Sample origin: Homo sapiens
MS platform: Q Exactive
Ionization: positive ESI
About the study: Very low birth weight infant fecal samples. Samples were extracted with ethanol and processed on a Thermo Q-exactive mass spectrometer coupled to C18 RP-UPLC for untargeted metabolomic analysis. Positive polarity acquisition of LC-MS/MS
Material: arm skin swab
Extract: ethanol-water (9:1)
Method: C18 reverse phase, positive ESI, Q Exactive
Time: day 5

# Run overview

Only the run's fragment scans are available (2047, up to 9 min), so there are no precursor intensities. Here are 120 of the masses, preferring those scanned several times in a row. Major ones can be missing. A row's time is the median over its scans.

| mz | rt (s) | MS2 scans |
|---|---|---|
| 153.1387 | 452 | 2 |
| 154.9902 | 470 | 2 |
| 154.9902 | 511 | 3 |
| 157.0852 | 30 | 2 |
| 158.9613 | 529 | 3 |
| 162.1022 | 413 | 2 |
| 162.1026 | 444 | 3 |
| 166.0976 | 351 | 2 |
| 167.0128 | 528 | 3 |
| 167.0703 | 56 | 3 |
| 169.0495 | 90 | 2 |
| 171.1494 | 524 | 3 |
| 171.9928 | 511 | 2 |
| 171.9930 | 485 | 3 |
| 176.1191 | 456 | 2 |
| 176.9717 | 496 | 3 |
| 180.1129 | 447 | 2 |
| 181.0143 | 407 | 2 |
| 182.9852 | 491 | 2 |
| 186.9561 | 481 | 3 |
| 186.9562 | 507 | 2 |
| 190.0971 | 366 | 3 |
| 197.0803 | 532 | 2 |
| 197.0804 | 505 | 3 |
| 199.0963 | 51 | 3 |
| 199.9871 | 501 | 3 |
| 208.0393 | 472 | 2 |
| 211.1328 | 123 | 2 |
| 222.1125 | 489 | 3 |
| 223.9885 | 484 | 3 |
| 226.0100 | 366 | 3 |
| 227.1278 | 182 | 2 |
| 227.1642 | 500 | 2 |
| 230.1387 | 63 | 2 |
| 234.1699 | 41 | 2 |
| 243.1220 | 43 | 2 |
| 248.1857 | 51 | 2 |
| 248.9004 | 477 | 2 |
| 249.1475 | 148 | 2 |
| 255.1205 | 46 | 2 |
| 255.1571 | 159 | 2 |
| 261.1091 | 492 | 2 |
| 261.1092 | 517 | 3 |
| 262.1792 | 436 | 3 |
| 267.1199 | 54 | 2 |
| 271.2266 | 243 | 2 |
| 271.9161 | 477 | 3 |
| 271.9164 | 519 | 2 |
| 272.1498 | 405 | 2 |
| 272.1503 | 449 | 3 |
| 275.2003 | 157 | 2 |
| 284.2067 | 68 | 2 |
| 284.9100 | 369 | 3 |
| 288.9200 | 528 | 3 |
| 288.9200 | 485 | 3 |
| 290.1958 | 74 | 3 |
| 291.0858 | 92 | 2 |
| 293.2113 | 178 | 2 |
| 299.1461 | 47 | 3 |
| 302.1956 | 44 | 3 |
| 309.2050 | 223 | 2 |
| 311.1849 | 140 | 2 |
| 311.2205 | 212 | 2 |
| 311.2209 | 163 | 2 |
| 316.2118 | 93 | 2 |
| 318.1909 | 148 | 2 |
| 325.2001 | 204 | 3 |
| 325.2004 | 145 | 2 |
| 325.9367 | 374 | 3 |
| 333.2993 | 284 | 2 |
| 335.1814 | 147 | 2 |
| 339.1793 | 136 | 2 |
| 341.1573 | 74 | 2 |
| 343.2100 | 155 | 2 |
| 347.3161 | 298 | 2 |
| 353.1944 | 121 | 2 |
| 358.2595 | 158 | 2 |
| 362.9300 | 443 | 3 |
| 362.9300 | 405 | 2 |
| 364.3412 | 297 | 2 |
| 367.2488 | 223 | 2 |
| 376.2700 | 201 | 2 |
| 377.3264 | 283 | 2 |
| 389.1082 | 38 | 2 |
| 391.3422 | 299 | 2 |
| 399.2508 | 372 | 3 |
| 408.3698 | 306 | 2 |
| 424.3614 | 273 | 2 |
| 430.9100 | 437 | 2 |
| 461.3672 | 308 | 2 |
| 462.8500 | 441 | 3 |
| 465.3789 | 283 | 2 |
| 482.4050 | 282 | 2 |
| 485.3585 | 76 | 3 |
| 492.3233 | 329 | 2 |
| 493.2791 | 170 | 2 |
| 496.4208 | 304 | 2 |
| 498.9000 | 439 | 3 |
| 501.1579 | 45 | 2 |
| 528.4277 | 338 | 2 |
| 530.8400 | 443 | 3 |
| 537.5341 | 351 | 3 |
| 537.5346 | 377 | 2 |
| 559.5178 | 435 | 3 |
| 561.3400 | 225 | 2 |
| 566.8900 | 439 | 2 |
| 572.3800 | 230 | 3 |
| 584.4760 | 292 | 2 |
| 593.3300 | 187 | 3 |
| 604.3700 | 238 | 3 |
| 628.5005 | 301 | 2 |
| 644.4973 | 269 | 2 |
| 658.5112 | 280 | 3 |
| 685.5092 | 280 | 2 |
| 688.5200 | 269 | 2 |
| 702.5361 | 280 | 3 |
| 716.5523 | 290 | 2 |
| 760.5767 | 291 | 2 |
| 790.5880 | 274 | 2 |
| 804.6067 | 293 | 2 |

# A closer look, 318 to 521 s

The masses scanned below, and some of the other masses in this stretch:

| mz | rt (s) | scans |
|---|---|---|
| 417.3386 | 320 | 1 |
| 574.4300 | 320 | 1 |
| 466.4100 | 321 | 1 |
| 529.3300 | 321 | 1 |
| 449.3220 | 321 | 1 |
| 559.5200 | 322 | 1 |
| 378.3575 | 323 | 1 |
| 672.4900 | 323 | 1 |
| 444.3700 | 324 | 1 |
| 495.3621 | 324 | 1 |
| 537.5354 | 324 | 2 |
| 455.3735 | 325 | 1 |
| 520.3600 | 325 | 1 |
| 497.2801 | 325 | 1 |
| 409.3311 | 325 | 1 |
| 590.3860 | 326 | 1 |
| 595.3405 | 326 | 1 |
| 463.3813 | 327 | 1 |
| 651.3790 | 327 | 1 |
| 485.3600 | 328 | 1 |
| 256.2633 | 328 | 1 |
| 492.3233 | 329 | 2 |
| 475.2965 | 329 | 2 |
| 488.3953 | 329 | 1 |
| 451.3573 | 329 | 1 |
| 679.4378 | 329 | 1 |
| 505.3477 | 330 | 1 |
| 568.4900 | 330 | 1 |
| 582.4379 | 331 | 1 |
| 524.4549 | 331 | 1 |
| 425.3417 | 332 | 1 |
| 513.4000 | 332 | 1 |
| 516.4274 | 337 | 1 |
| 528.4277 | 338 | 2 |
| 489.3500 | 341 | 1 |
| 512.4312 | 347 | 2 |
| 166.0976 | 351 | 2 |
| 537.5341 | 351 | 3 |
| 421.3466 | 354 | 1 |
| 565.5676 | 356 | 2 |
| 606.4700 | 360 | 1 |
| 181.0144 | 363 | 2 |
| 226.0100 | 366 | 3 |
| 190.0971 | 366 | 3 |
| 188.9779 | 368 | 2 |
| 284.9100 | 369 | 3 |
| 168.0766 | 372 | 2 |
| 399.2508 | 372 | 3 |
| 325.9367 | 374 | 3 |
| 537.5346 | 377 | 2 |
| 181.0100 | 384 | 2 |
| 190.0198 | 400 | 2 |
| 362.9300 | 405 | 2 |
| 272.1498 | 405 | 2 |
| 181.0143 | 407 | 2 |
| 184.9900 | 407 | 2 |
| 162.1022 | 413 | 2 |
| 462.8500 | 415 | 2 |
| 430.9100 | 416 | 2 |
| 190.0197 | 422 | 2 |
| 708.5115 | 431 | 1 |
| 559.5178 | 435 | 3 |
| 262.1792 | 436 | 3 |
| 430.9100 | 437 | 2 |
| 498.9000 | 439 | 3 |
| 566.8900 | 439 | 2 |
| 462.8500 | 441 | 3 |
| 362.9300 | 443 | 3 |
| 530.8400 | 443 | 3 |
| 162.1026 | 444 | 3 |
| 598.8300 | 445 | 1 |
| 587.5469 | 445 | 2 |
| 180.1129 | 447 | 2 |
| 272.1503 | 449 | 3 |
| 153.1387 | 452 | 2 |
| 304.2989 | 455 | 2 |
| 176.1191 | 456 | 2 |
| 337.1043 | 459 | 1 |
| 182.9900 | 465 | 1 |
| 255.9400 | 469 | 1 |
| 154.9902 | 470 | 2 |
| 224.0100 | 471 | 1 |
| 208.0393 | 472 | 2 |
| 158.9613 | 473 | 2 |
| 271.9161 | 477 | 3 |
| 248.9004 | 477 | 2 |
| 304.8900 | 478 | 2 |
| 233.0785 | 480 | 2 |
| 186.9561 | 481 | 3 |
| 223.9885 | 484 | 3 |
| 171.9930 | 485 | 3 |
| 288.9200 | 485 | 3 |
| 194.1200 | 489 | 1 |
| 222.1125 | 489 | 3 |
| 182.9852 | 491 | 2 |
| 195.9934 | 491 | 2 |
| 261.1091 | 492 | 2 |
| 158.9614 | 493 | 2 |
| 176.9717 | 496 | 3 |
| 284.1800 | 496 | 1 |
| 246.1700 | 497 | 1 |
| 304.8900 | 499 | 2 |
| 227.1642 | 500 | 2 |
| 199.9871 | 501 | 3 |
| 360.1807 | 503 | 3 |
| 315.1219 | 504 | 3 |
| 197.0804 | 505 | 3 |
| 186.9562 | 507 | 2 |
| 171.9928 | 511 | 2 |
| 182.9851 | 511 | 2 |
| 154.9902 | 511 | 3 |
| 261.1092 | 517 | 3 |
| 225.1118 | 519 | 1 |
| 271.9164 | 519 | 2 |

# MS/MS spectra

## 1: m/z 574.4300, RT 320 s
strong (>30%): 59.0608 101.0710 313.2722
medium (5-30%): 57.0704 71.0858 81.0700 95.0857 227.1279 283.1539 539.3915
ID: Ion formula C31H60NO8+; adduct and structure open. This scan alone may not settle the call.
Peak assignments: 57.0704 C4H9+ | 71.0858 C5H11+ | 81.0700 C6H9+ | 95.0857 C7H11+ | 227.1279 C12H19O4+ | 283.1539 C15H23O5+ | 313.2722 C19H37O3+ | 539.3915 C31H55O7+ (H2O + NH3 lost)

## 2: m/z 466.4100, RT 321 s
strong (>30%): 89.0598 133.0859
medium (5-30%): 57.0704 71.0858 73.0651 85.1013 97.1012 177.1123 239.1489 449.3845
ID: Tentatively CCCCCCCCCCCCCCCOCCOCCOCCOCCOCCO or a related isomer (C25H52O6, [M+NH4]+).
Peak assignments: 57.0704 C4H9+ | 71.0858 C5H11+ | 73.0651 C4H9O+ | 85.1013 C6H13+ | 97.1012 C7H13+ | 239.1489 C10H23O6+ | 449.3845 C25H53O6+ (NH3 lost)

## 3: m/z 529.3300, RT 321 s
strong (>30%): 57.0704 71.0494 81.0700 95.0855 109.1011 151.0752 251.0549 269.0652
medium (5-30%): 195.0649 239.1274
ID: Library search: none. Candidate ion formulas, none certain: C28H50O7P+ 0.23. Low-mass fragments fit 109.1011 C8H13+, 95.0855 C7H11+, 81.0700 C6H9+, 71.0494 C4H7O+, 57.0704 C4H9+.

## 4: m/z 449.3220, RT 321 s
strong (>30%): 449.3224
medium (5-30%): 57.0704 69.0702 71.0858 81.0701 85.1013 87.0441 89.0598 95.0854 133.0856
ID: Likely formula C25H46O5 ([M+Na]+, ion C25H46NaO5+).
Peak assignments: 57.0704 C4H9+ | 69.0702 C5H9+ | 71.0858 C5H11+ | 81.0701 C6H9+ | 85.1013 C6H13+ | 87.0441 C4H7O2+ | 95.0854 C7H11+ | 449.3224 precursor

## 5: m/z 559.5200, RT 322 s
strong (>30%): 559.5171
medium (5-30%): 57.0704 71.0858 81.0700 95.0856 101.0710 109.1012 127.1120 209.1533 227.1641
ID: Best ion formula, uncertain: C34H68N2NaO2+. This ion alone may not settle the call.
Peak assignments: 57.0704 C4H9+ | 71.0858 C5H11+ | 81.0700 C6H9+ | 95.0856 C7H11+ | 101.0710 C4H9N2O+ | 109.1012 C8H13+ | 127.1120 C8H15O+ | 209.1533 C13H21O2+ | 559.5171 precursor

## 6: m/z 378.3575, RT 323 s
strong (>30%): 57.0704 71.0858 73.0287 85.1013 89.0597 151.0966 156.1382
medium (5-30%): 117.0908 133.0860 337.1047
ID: Ion formula C21H48NO4+; adduct and structure open. This scan alone may not settle the call.
Peak assignments: 57.0704 C4H9+ | 71.0858 C5H11+ | 73.0287 C3H5O2+ | 85.1013 C6H13+ | 117.0908 C6H13O2+ | 151.0966 C6H15O4+ | 156.1382 C9H18NO+

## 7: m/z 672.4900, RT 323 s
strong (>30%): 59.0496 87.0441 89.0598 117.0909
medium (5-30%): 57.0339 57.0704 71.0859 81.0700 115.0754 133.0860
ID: Likely formula C33H66O12 ([M+NH4]+, ion C33H70NO12+).
Peak assignments: 57.0339 C3H5O+ | 57.0704 C4H9+ | 59.0496 C3H7O+ | 71.0859 C5H11+ | 81.0700 C6H9+ | 87.0441 C4H7O2+ | 89.0598 C4H9O2+ | 115.0754 C6H11O2+ | 117.0909 C6H13O2+ | 133.0860 C6H13O3+
Possible structures (probability): CC(O)COC(C)COC(C)COC(C)COC(C)COC(C)COC(C)COC(C)COC(C)COC(C)COCC1CO1 as [M+NH4]+ (in silico): 0.11 | CC(O)COC(C)COC(C)COCCN(CCOCC(C)OCC(C)OCC(C)O)CCOC(C)COC(C)COC(C)CO as [M+H]+: 0.04 | none of these: 0.85

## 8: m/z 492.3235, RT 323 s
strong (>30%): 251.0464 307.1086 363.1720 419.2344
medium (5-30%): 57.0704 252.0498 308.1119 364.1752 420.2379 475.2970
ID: Tentatively bis(2,4-ditert-butylphenyl) hydrogen phosphate, CC(C)(C)c1ccc(OP(=O)(O)Oc2ccc(C(C)(C)C)cc2C(C)(C)C)c(C(C)(C)C)c1 (C28H43O4P, [M+NH4]+). Class: Organic phosphoric acids and derivatives.
Peak assignments: 57.0704 C4H9+ | 251.0464 C12H12O4P+ | 307.1086 C16H20O4P+ (C12H27N lost) | 363.1720 C20H28O4P+ (C8H19N lost) | 419.2344 C24H36O4P+ (C4H11N lost) | 475.2970 C28H44O4P+ (NH3 lost)
Possible structures for C28H43O4P [M+NH4]+ (probability): bis(2,4-ditert-butylphenyl) hydrogen phosphate, CC(C)(C)c1ccc(OP(=O)(O)Oc2ccc(C(C)(C)C)cc2C(C)(C)C)c(C(C)(C)C)c1: 0.64 | bis(2,6-ditert-butylphenyl) hydrogen phosphate, CC(C)(C)c1cccc(C(C)(C)C)c1OP(=O)(O)Oc1c(C(C)(C)C)cccc1C(C)(C)C: 0.04 | bis(3,5-ditert-butylphenyl) hydrogen phosphate, CC(C)(C)c1cc(OP(=O)(O)Oc2cc(C(C)(C)C)cc(C(C)(C)C)c2)cc(C(C)(C)C)c1: 0.03 | none of these: 0.29

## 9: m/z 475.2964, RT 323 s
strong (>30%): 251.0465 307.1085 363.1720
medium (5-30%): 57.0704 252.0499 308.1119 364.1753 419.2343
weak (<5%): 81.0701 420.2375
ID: Comes out with scan 8, and the two masses fit one molecule, C28H43O4P, as [M+NH4]+ there and [M+H]+ here. The ion is then C28H44O4P+.
Peak assignments: 57.0704 C4H9+ | 251.0465 C12H12O4P+ | 307.1085 C16H20O4P+ (C12H24 lost) | 363.1720 C20H28O4P+ (C8H16 lost) | 419.2343 C24H36O4P+ (C4H8 lost)

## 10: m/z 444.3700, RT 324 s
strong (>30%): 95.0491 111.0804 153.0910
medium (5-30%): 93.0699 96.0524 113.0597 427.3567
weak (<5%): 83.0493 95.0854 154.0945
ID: Appears at about the same time as scan 4, and the two masses fit one molecule, C25H46O5, as [M+Na]+ there and [M+NH4]+ here. So this ion is probably C25H50NO5+.
Peak assignments: 93.0699 C7H9+ | 95.0491 C6H7O+ | 111.0804 C7H11O+ | 113.0597 C6H9O2+ | 153.0910 C9H13O2+

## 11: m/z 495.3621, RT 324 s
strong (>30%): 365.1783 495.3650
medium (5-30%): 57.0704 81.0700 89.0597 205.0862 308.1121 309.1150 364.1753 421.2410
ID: Best ion formula, uncertain: C27H52NaO6+. This ion alone may not settle the call.
Peak assignments: 57.0704 C4H9+ | 81.0700 C6H9+ | 495.3650 precursor

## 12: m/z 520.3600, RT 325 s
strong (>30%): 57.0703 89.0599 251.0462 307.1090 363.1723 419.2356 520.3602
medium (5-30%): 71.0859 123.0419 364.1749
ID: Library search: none. No formula scored well. Low-mass fragments fit 89.0599 C4H9O2+, 71.0859 C5H11+, 57.0703 C4H9+. Possible markers: 89.0599 (polyethylene glycol unit).

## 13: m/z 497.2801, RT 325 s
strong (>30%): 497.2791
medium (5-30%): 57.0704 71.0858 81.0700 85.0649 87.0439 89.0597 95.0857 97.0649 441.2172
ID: Elutes with scan 8, and the two masses fit one molecule, C28H43O4P, as [M+NH4]+ there and [M+Na]+ here. That would make the ion C28H43NaO4P+.
Peak assignments: 57.0704 C4H9+ | 71.0858 C5H11+ | 81.0700 C6H9+ | 85.0649 C5H9O+ | 95.0857 C7H11+ | 97.0649 C6H9O+ | 441.2172 C24H35NaO4P+ (C4H8 lost) | 497.2791 precursor

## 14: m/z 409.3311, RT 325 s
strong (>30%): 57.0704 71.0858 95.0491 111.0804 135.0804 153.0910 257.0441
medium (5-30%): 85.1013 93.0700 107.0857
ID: Ion formula C25H45O4+; adduct and structure open. This scan alone may not settle the call.
Peak assignments: 57.0704 C4H9+ | 71.0858 C5H11+ | 85.1013 C6H13+ | 93.0700 C7H9+ | 95.0491 C6H7O+ | 107.0857 C8H11+ | 111.0804 C7H11O+ | 135.0804 C9H11O+ | 153.0910 C9H13O2+

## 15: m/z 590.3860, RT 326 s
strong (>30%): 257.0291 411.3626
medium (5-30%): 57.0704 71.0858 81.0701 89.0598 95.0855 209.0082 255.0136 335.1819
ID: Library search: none. No formula scored well. Low-mass fragments fit 95.0855 C7H11+, 89.0598 C4H9O2+, 81.0701 C6H9+, 71.0858 C5H11+, 57.0704 C4H9+. Possible markers: 89.0598 (polyethylene glycol unit).

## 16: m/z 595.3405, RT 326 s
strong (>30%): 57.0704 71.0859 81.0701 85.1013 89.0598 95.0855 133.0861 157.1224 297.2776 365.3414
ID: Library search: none. No formula scored well. Low-mass fragments fit 95.0855 C7H11+, 89.0598 C4H9O2+, 85.1013 C6H13+, 81.0701 C6H9+, 71.0859 C5H11+, 57.0704 C4H9+. Possible markers: 89.0598 (polyethylene glycol unit).

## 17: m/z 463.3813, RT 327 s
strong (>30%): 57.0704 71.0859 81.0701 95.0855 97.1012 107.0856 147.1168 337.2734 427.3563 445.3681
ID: Likely formula C29H50O4 ([M+H]+, ion C29H51O4+). This scan alone may not settle the call.
Peak assignments: 57.0704 C4H9+ | 71.0859 C5H11+ | 81.0701 C6H9+ | 95.0855 C7H11+ | 97.1012 C7H13+ | 107.0856 C8H11+ | 147.1168 C11H15+ | 337.2734 C21H37O3+ (C8H14O lost) | 427.3563 C29H47O2+ (2 H2O lost) | 445.3681 C29H49O3+ (H2O lost)
Possible structures for C29H50O4 [M+H]+ (probability): CCC(CCC(C)C1CCC2C3COC(=O)C4CC(O)C(O)CC4(C)C3CCC12C)C(C)C: 0.17 | 5alpha,6beta-dihydroxycholestan-3beta-yl acetate, CC(=O)OC1CCC2(C)C3CCC4(C)C(C(C)CCCC(C)C)CCC4C3CC(O)C2(O)C1: 0.11 | CC(=O)C12OC(C)(CCCC(C)CCCC(C)CCCC(C)C)CCC1(O)C(=O)C(C)=C2C: 0.04 | COC(=O)CC1CCC2C(CCC3(C)C(C(C)CCCC(C)C)CCC23)C1(C)CC(=O)OC: 0.04 | CC(=O)OC1CC2C3CCC(C(C)CCCC(C)C)C3(C)CCC2C2(C)CCC(O)CC12O: 0.03 | none of these: 0.61

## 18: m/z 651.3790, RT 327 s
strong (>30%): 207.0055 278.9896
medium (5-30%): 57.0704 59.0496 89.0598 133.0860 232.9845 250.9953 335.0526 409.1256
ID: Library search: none. No formula scored well. Low-mass fragments fit 89.0598 C4H9O2+, 59.0496 C3H7O+, 57.0704 C4H9+. Possible markers: 89.0598 (polyethylene glycol unit).

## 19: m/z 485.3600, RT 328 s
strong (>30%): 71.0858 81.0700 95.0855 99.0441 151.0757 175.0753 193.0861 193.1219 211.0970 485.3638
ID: Elutes with scan 17, and together they fit one molecule, C29H50O4, as [M+H]+ there and [M+Na]+ here. From this scan alone: Best ion formula, uncertain: C31H49O4+. This scan alone may not settle the call.
Peak assignments: 71.0858 C5H11+ | 81.0700 C6H9+ | 95.0855 C7H11+ | 99.0441 C5H7O2+ | 151.0757 C9H11O2+ | 175.0753 C11H11O2+ | 193.0861 C11H13O3+ | 193.1219 C12H17O2+ | 211.0970 C11H15O4+ | 485.3638 precursor

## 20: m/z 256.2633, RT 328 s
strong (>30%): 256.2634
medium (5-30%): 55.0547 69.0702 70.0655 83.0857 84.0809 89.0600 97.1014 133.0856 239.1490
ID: Likely formula C16H33NO ([M+H]+, ion C16H34NO+).
Peak assignments: 55.0547 C4H7+ | 69.0702 C5H9+ (C11H25NO lost) | 70.0655 C4H8N+ (C12H26O lost) | 83.0857 C6H11+ (C10H23NO lost) | 84.0809 C5H10N+ (C11H24O lost) | 97.1014 C7H13+ (C9H21NO lost) | 256.2634 precursor

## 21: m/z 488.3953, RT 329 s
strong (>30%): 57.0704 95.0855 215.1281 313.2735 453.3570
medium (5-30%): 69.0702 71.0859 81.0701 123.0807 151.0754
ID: Best ion formula, uncertain: C27H54NO6+.
Peak assignments: 57.0704 C4H9+ | 69.0702 C5H9+ | 71.0859 C5H11+ | 81.0701 C6H9+ | 95.0855 C7H11+ | 151.0754 C9H11O2+ | 215.1281 C11H19O4+ | 313.2735 C19H37O3+ (C8H17NO3 lost) | 453.3570 C27H49O5+ (H2O + NH3 lost)

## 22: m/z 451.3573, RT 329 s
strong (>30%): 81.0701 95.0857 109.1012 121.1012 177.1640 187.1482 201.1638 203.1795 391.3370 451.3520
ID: [M+H-H2O]+ of C31H48O3, probably methyl betulonate, C=C(C)C1CCC2(C(=O)OC)CCC3(C)C(CCC4C5(C)CCC(=O)C(C)(C)C5CCC43C)C12. Class: Prenol lipids.
Peak assignments: 81.0701 C6H9+ | 95.0857 C7H11+ | 109.1012 C8H13+ | 177.1640 C13H21+ | 187.1482 C14H19+ | 201.1638 C15H21+ | 203.1795 C15H23+ | 391.3370 C29H43+ (C2H4O2 lost) | 451.3520 precursor
Possible structures for C31H48O3 [M+H-H2O]+ (probability): methyl betulonate, C=C(C)C1CCC2(C(=O)OC)CCC3(C)C(CCC4C5(C)CCC(=O)C(C)(C)C5CCC43C)C12: 0.73 | none of these: 0.27

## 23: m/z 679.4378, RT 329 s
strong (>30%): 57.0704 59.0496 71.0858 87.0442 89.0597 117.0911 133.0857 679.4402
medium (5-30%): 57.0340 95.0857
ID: Best ion formula, uncertain: C36H64NaO10+.
Peak assignments: 57.0340 C3H5O+ | 57.0704 C4H9+ | 59.0496 C3H7O+ | 71.0858 C5H11+ | 87.0442 C4H7O2+ | 95.0857 C7H11+ | 117.0911 C6H13O2+ | 679.4402 precursor

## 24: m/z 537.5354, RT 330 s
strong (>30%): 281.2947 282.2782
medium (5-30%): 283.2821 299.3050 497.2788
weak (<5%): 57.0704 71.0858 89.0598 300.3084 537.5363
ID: Tentatively N-[2-(hexadecanoylamino)ethyl]hexadecanamide, CCCCCCCCCCCCCCCC(=O)NCCNC(=O)CCCCCCCCCCCCCCC or a related isomer (C34H68N2O2, [M+H]+). Class: Fatty Acyls.
Peak assignments: 281.2947 C18H37N2+ | 282.2782 C18H36NO+ | 299.3050 C18H39N2O+ | 537.5363 precursor

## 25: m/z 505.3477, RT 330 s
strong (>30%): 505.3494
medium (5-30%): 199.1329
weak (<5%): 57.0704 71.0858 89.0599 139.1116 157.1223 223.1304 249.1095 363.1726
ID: Best ion formula, uncertain: C28H50NaO6+. This ion alone may not settle the call.
Peak assignments: 57.0704 C4H9+ | 71.0858 C5H11+ | 139.1116 C9H15O+ | 157.1223 C9H17O2+ | 199.1329 C11H19O3+ | 223.1304 C11H20NaO3+ | 249.1095 C12H18NaO4+ | 505.3494 precursor

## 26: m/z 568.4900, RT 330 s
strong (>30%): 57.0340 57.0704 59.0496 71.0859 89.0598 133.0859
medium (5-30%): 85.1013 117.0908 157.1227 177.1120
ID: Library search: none. No formula scored well. Low-mass fragments fit 157.1227 C9H17O2+, 89.0598 C4H9O2+, 85.1013 C6H13+, 71.0859 C5H11+, 59.0496 C3H7O+, 57.0704 C4H9+, 57.0340 C3H5O+. Possible markers: 89.0598 (polyethylene glycol unit).

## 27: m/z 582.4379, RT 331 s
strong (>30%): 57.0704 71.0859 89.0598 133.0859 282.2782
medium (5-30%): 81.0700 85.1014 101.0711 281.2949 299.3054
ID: Best ion formula, uncertain: C33H60NO7+. This ion alone may not settle the call.
Peak assignments: 57.0704 C4H9+ | 71.0859 C5H11+ | 81.0700 C6H9+ | 85.1014 C6H13+ | 282.2782 C18H36NO+

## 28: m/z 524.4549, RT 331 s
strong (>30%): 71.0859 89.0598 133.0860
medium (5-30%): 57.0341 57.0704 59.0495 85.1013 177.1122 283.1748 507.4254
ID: Likely formula C28H58O7 ([M+NH4]+, ion C28H62NO7+).
Peak assignments: 57.0341 C3H5O+ | 57.0704 C4H9+ | 59.0495 C3H7O+ | 71.0859 C5H11+ | 85.1013 C6H13+ | 283.1748 C12H27O7+ | 507.4254 C28H59O7+ (NH3 lost)
Possible structures for C28H58O7 [M+NH4]+ (probability): CCCCCCCCCCCCCCCCOCCOCCOCCOCCOCCOCCO: 0.20 | CCCCCCCCCCCCCCCCOCC(COCCOCCOCCOCCO)OC (in silico): 0.04 | none of these: 0.76

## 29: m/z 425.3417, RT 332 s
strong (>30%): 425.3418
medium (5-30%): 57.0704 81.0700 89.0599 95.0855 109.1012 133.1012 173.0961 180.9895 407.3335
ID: Best ion formula, uncertain: C29H45O2+.
Peak assignments: 57.0704 C4H9+ | 81.0700 C6H9+ | 95.0855 C7H11+ | 109.1012 C8H13+ | 133.1012 C10H13+ | 173.0961 C12H13O+ | 407.3335 C29H43O+ (H2O lost) | 425.3418 precursor

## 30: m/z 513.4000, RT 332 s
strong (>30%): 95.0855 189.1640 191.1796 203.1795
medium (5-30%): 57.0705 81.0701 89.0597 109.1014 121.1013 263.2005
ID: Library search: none. Candidate ion formulas, none certain: C27H53N4O5+ 0.11. Low-mass fragments fit 109.1014 C8H13+, 95.0855 C7H11+, 89.0597 C4H9O2+, 81.0701 C6H9+, 57.0705 C4H9+. Possible markers: 89.0597 (polyethylene glycol unit).

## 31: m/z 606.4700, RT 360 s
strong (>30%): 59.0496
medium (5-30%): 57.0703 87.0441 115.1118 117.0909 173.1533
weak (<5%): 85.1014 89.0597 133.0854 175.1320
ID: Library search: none. Candidate ion formulas, none certain: C36H64NO6+ 0.19. Low-mass fragments fit 87.0441 C4H7O2+, 59.0496 C3H7O+, 57.0703 C4H9+.

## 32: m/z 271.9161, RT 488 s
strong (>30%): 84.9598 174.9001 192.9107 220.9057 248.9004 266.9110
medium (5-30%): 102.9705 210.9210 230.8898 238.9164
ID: Reads as inorganic or metal-containing ion.

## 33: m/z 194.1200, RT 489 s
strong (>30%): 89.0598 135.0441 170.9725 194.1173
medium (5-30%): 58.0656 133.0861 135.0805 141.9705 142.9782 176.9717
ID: Likely formula C11H15NO2 ([M+H]+, ion C11H16NO2+).
Peak assignments: 58.0656 C3H8N+ (C8H8O2 lost) | 135.0441 C8H7O2+ (C3H9N lost) | 135.0805 C9H11O+ (C2H5NO lost) | 194.1173 precursor

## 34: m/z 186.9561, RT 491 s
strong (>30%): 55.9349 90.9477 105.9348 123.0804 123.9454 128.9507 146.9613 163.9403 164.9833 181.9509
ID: Reads as inorganic or metal-containing ion.

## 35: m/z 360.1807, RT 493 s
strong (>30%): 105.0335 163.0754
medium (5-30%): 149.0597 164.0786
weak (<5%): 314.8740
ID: Tentatively Di(propylene glycol) dibenzoate, CC(COCC(C)OC(=O)c1ccccc1)OC(=O)c1ccccc1 (C20H22O5, [M+NH4]+). Class: Benzene and substituted derivatives.
Peak assignments: 105.0335 C7H5O+ | 149.0597 C9H9O2+ | 163.0754 C10H11O2+ (C10H15NO3 lost)
Possible structures for C20H22O5 [M+NH4]+ (probability): Di(propylene glycol) dibenzoate, CC(COCC(C)OC(=O)c1ccccc1)OC(=O)c1ccccc1: 0.62 | 2-(2-benzoyloxypropoxy)propyl benzoate, CC(COC(=O)c1ccccc1)OCC(C)OC(=O)c1ccccc1: 0.14 | 2-(1-benzoyloxypropan-2-yloxy)propyl benzoate, CC(COC(=O)c1ccccc1)OC(C)COC(=O)c1ccccc1: 0.06 | 3-(3-benzoyloxypropoxy)propyl benzoate, O=C(OCCCOCCCOC(=O)c1ccccc1)c1ccccc1: 0.04 | none of these: 0.14

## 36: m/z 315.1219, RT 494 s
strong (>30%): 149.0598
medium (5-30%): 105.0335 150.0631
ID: [M+H]+ of C18H18O5, probably Diethylene glycol dibenzoate, O=C(OCCOCCOC(=O)c1ccccc1)c1ccccc1.
Peak assignments: 105.0335 C7H5O+ benzoyl | 149.0598 C9H9O2+ (C9H10O3 lost)
Possible structures for C18H18O5 [M+H]+ (probability): Diethylene glycol dibenzoate, O=C(OCCOCCOC(=O)c1ccccc1)c1ccccc1: 0.84 | none of these: 0.16

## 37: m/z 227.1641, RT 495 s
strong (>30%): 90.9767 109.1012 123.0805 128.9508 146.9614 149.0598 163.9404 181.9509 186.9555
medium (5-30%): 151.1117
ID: Likely formula C13H22O3 ([M+H]+, ion C13H23O3+). Some main peaks are unassigned, so the spectrum may be mixed.

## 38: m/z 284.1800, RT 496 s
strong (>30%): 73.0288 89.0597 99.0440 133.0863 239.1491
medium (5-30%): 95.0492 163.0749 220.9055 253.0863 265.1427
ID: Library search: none. No formula scored well. Low-mass fragments fit 133.0863 C6H13O3+, 89.0597 C4H9O2+, 73.0288 C3H5O2+. Possible markers: 133.0863 (polyethylene glycol unit), 89.0597 (polyethylene glycol unit).

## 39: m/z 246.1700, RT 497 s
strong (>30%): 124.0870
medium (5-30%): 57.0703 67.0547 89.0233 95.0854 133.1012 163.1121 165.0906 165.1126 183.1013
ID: Best ion formula, uncertain: C12H24NO4+.

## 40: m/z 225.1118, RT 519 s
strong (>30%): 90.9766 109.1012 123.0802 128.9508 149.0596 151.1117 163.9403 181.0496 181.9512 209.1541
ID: Best ion formula, uncertain: C12H17O4+.
Peak assignments: 109.1012 C8H13+ (C4H4O4 lost) | 149.0596 C9H9O2+ (C3H8O2 lost) | 151.1117 C10H15O+ (C2H2O3 lost) | 181.0496 C9H9O4+ (C3H8 lost)

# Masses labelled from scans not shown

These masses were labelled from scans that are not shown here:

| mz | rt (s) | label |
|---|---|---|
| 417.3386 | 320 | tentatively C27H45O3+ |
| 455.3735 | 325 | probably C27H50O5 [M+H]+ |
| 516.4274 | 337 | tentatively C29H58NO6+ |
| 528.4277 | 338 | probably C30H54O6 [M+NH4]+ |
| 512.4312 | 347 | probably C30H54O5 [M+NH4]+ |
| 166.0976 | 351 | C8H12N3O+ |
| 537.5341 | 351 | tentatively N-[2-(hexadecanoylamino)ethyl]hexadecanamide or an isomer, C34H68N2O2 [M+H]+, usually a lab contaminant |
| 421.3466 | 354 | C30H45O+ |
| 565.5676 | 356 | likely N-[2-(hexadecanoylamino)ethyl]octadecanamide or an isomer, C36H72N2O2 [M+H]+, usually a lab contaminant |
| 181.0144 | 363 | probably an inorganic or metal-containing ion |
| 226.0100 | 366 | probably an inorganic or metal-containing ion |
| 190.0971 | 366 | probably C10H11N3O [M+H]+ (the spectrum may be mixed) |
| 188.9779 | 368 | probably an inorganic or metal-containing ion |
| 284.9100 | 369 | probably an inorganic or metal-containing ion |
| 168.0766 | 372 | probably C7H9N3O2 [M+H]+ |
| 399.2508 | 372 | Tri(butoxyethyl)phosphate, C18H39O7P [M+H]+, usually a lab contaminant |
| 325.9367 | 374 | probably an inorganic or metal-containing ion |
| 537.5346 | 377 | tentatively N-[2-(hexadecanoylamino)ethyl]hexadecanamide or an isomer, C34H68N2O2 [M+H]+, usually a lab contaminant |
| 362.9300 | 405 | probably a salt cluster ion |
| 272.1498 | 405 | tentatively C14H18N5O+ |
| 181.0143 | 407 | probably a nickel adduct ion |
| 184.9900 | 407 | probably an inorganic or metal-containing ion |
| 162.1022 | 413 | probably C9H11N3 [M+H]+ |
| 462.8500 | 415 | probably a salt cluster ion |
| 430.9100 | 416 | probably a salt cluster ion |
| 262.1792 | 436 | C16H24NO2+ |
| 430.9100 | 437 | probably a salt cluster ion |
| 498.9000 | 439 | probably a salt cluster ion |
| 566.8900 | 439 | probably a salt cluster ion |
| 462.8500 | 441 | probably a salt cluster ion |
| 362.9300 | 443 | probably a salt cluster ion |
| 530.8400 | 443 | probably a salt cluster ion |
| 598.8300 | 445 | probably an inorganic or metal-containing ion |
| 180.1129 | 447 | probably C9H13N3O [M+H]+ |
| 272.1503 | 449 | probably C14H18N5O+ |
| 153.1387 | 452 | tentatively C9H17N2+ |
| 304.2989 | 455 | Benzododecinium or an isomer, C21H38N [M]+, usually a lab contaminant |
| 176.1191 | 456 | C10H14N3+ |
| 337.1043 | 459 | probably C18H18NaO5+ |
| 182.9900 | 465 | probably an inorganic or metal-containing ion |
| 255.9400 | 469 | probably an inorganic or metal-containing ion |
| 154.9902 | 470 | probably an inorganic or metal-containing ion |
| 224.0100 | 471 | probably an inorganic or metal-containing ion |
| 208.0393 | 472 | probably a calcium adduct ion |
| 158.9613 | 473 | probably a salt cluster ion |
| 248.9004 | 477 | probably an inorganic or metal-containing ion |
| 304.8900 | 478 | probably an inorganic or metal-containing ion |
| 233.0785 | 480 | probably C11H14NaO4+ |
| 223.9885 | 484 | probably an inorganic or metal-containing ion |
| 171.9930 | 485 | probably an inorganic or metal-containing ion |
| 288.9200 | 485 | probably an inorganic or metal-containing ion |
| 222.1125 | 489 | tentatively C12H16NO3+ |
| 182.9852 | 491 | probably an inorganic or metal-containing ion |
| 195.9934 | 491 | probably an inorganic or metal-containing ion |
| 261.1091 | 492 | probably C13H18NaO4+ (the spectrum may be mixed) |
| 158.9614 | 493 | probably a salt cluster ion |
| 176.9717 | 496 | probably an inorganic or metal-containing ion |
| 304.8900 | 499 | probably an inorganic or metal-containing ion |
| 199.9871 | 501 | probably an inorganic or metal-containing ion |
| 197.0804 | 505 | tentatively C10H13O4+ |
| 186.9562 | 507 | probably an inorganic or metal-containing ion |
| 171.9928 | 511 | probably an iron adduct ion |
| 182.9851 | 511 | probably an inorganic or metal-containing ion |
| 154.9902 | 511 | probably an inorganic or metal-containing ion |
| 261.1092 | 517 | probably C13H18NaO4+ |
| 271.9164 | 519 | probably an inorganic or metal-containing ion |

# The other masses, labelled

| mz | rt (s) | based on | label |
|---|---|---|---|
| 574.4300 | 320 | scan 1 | probably C31H60NO8+ |
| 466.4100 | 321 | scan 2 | tentatively CCCCCCCCCCCCCCCOCCOCCOCCOCCOCCO or an isomer, C25H52O6 [M+NH4]+, usually a lab contaminant |
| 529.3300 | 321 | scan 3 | unknown |
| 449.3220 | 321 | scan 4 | probably C25H46O5 [M+Na]+ |
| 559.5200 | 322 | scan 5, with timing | probably [M+Na]+ of the molecule that gives 537.5354 (tentatively N-[2-(hexadecanoylamino)ethyl]hexadecanamide or an isomer), usually a lab contaminant |
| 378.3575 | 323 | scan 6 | probably C21H48NO4+ |
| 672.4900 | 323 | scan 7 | probably C33H66O12 [M+NH4]+ |
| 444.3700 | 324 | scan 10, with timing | probably [M+NH4]+ of the molecule that gives 449.3220 (C25H46O5) |
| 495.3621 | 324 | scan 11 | tentatively C27H52NaO6+ |
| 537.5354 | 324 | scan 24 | tentatively N-[2-(hexadecanoylamino)ethyl]hexadecanamide or an isomer, C34H68N2O2 [M+H]+, usually a lab contaminant |
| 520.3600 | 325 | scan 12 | unknown |
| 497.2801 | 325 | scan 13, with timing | probably [M+Na]+ of the molecule that gives 492.3233 (C28H43O4P), usually a lab contaminant |
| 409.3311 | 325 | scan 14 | probably C25H45O4+ |
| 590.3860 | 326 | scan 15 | unknown |
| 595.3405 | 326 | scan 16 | unknown |
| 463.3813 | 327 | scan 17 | probably C29H50O4 [M+H]+ |
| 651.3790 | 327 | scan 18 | unknown |
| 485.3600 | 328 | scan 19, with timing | tentatively C31H49O4+, though it may just be [M+Na]+ of the molecule that gives 463.3813 (C29H50O4) |
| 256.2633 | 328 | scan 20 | probably C16H33NO [M+H]+ |
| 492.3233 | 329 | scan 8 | tentatively bis(2,4-ditert-butylphenyl) hydrogen phosphate, C28H43O4P [M+NH4]+, usually a lab contaminant |
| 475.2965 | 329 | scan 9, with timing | probably [M+H]+ of the molecule that gives 492.3233 (C28H43O4P), usually a lab contaminant |
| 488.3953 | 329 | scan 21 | tentatively C27H54NO6+ |
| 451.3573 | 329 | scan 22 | likely methyl betulonate, C31H48O3 [M+H-H2O]+ |
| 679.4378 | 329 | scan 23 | tentatively C36H64NaO10+ |
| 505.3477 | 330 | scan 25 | tentatively C28H50NaO6+ |
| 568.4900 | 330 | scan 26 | unknown |
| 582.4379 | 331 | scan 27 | tentatively C33H60NO7+ |
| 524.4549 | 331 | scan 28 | probably C28H58O7 [M+NH4]+ |
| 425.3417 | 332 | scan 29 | tentatively C29H45O2+ |
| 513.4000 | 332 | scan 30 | unknown |
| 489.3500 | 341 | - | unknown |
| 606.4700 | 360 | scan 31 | unknown |
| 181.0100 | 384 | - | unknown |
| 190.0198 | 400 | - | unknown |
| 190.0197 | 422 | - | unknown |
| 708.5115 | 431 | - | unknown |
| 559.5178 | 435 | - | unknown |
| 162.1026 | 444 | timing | probably [M+H-H2O]+ of the molecule that gives 180.1129 (C9H13N3O) |
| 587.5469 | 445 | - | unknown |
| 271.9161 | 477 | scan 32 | probably an inorganic or metal-containing ion |
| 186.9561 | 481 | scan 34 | probably an inorganic or metal-containing ion |
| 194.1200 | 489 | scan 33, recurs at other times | probably C11H15NO2 [M+H]+ (perhaps background, or a peak's tail) |
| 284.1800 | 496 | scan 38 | unknown |
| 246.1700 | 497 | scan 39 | tentatively C12H24NO4+ |
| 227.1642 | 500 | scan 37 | probably C13H22O3 [M+H]+ (the spectrum may be mixed) |
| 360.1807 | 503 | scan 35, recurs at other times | tentatively Di(propylene glycol) dibenzoate, C20H22O5 [M+NH4]+, usually a lab contaminant (perhaps background, or a peak's tail) |
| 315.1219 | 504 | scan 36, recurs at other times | likely Diethylene glycol dibenzoate, C18H18O5 [M+H]+, usually a lab contaminant (perhaps background, or a peak's tail) |
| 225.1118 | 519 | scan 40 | tentatively C12H17O4+ |

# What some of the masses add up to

- At 321 s, 2 masses probably come from one molecule, C25H46O5: 449.3220 [M+Na]+ and 444.3700 [M+NH4]+.
- At 324 s, 2 masses probably come from one molecule, tentatively N-[2-(hexadecanoylamino)ethyl]hexadecanamide or an isomer (C34H68N2O2), usually a lab contaminant: 537.5354 [M+H]+ and 559.5200 [M+Na]+.
- At 329 s, 3 masses probably come from one molecule, tentatively bis(2,4-ditert-butylphenyl) hydrogen phosphate (C28H43O4P), usually a lab contaminant: 492.3233 [M+NH4]+, 475.2965 [M+H]+ and 497.2801 [M+Na]+.
- At 447 s, 2 masses probably come from one molecule, C9H13N3O: 180.1129 [M+H]+ and 162.1026 [M+H-H2O]+.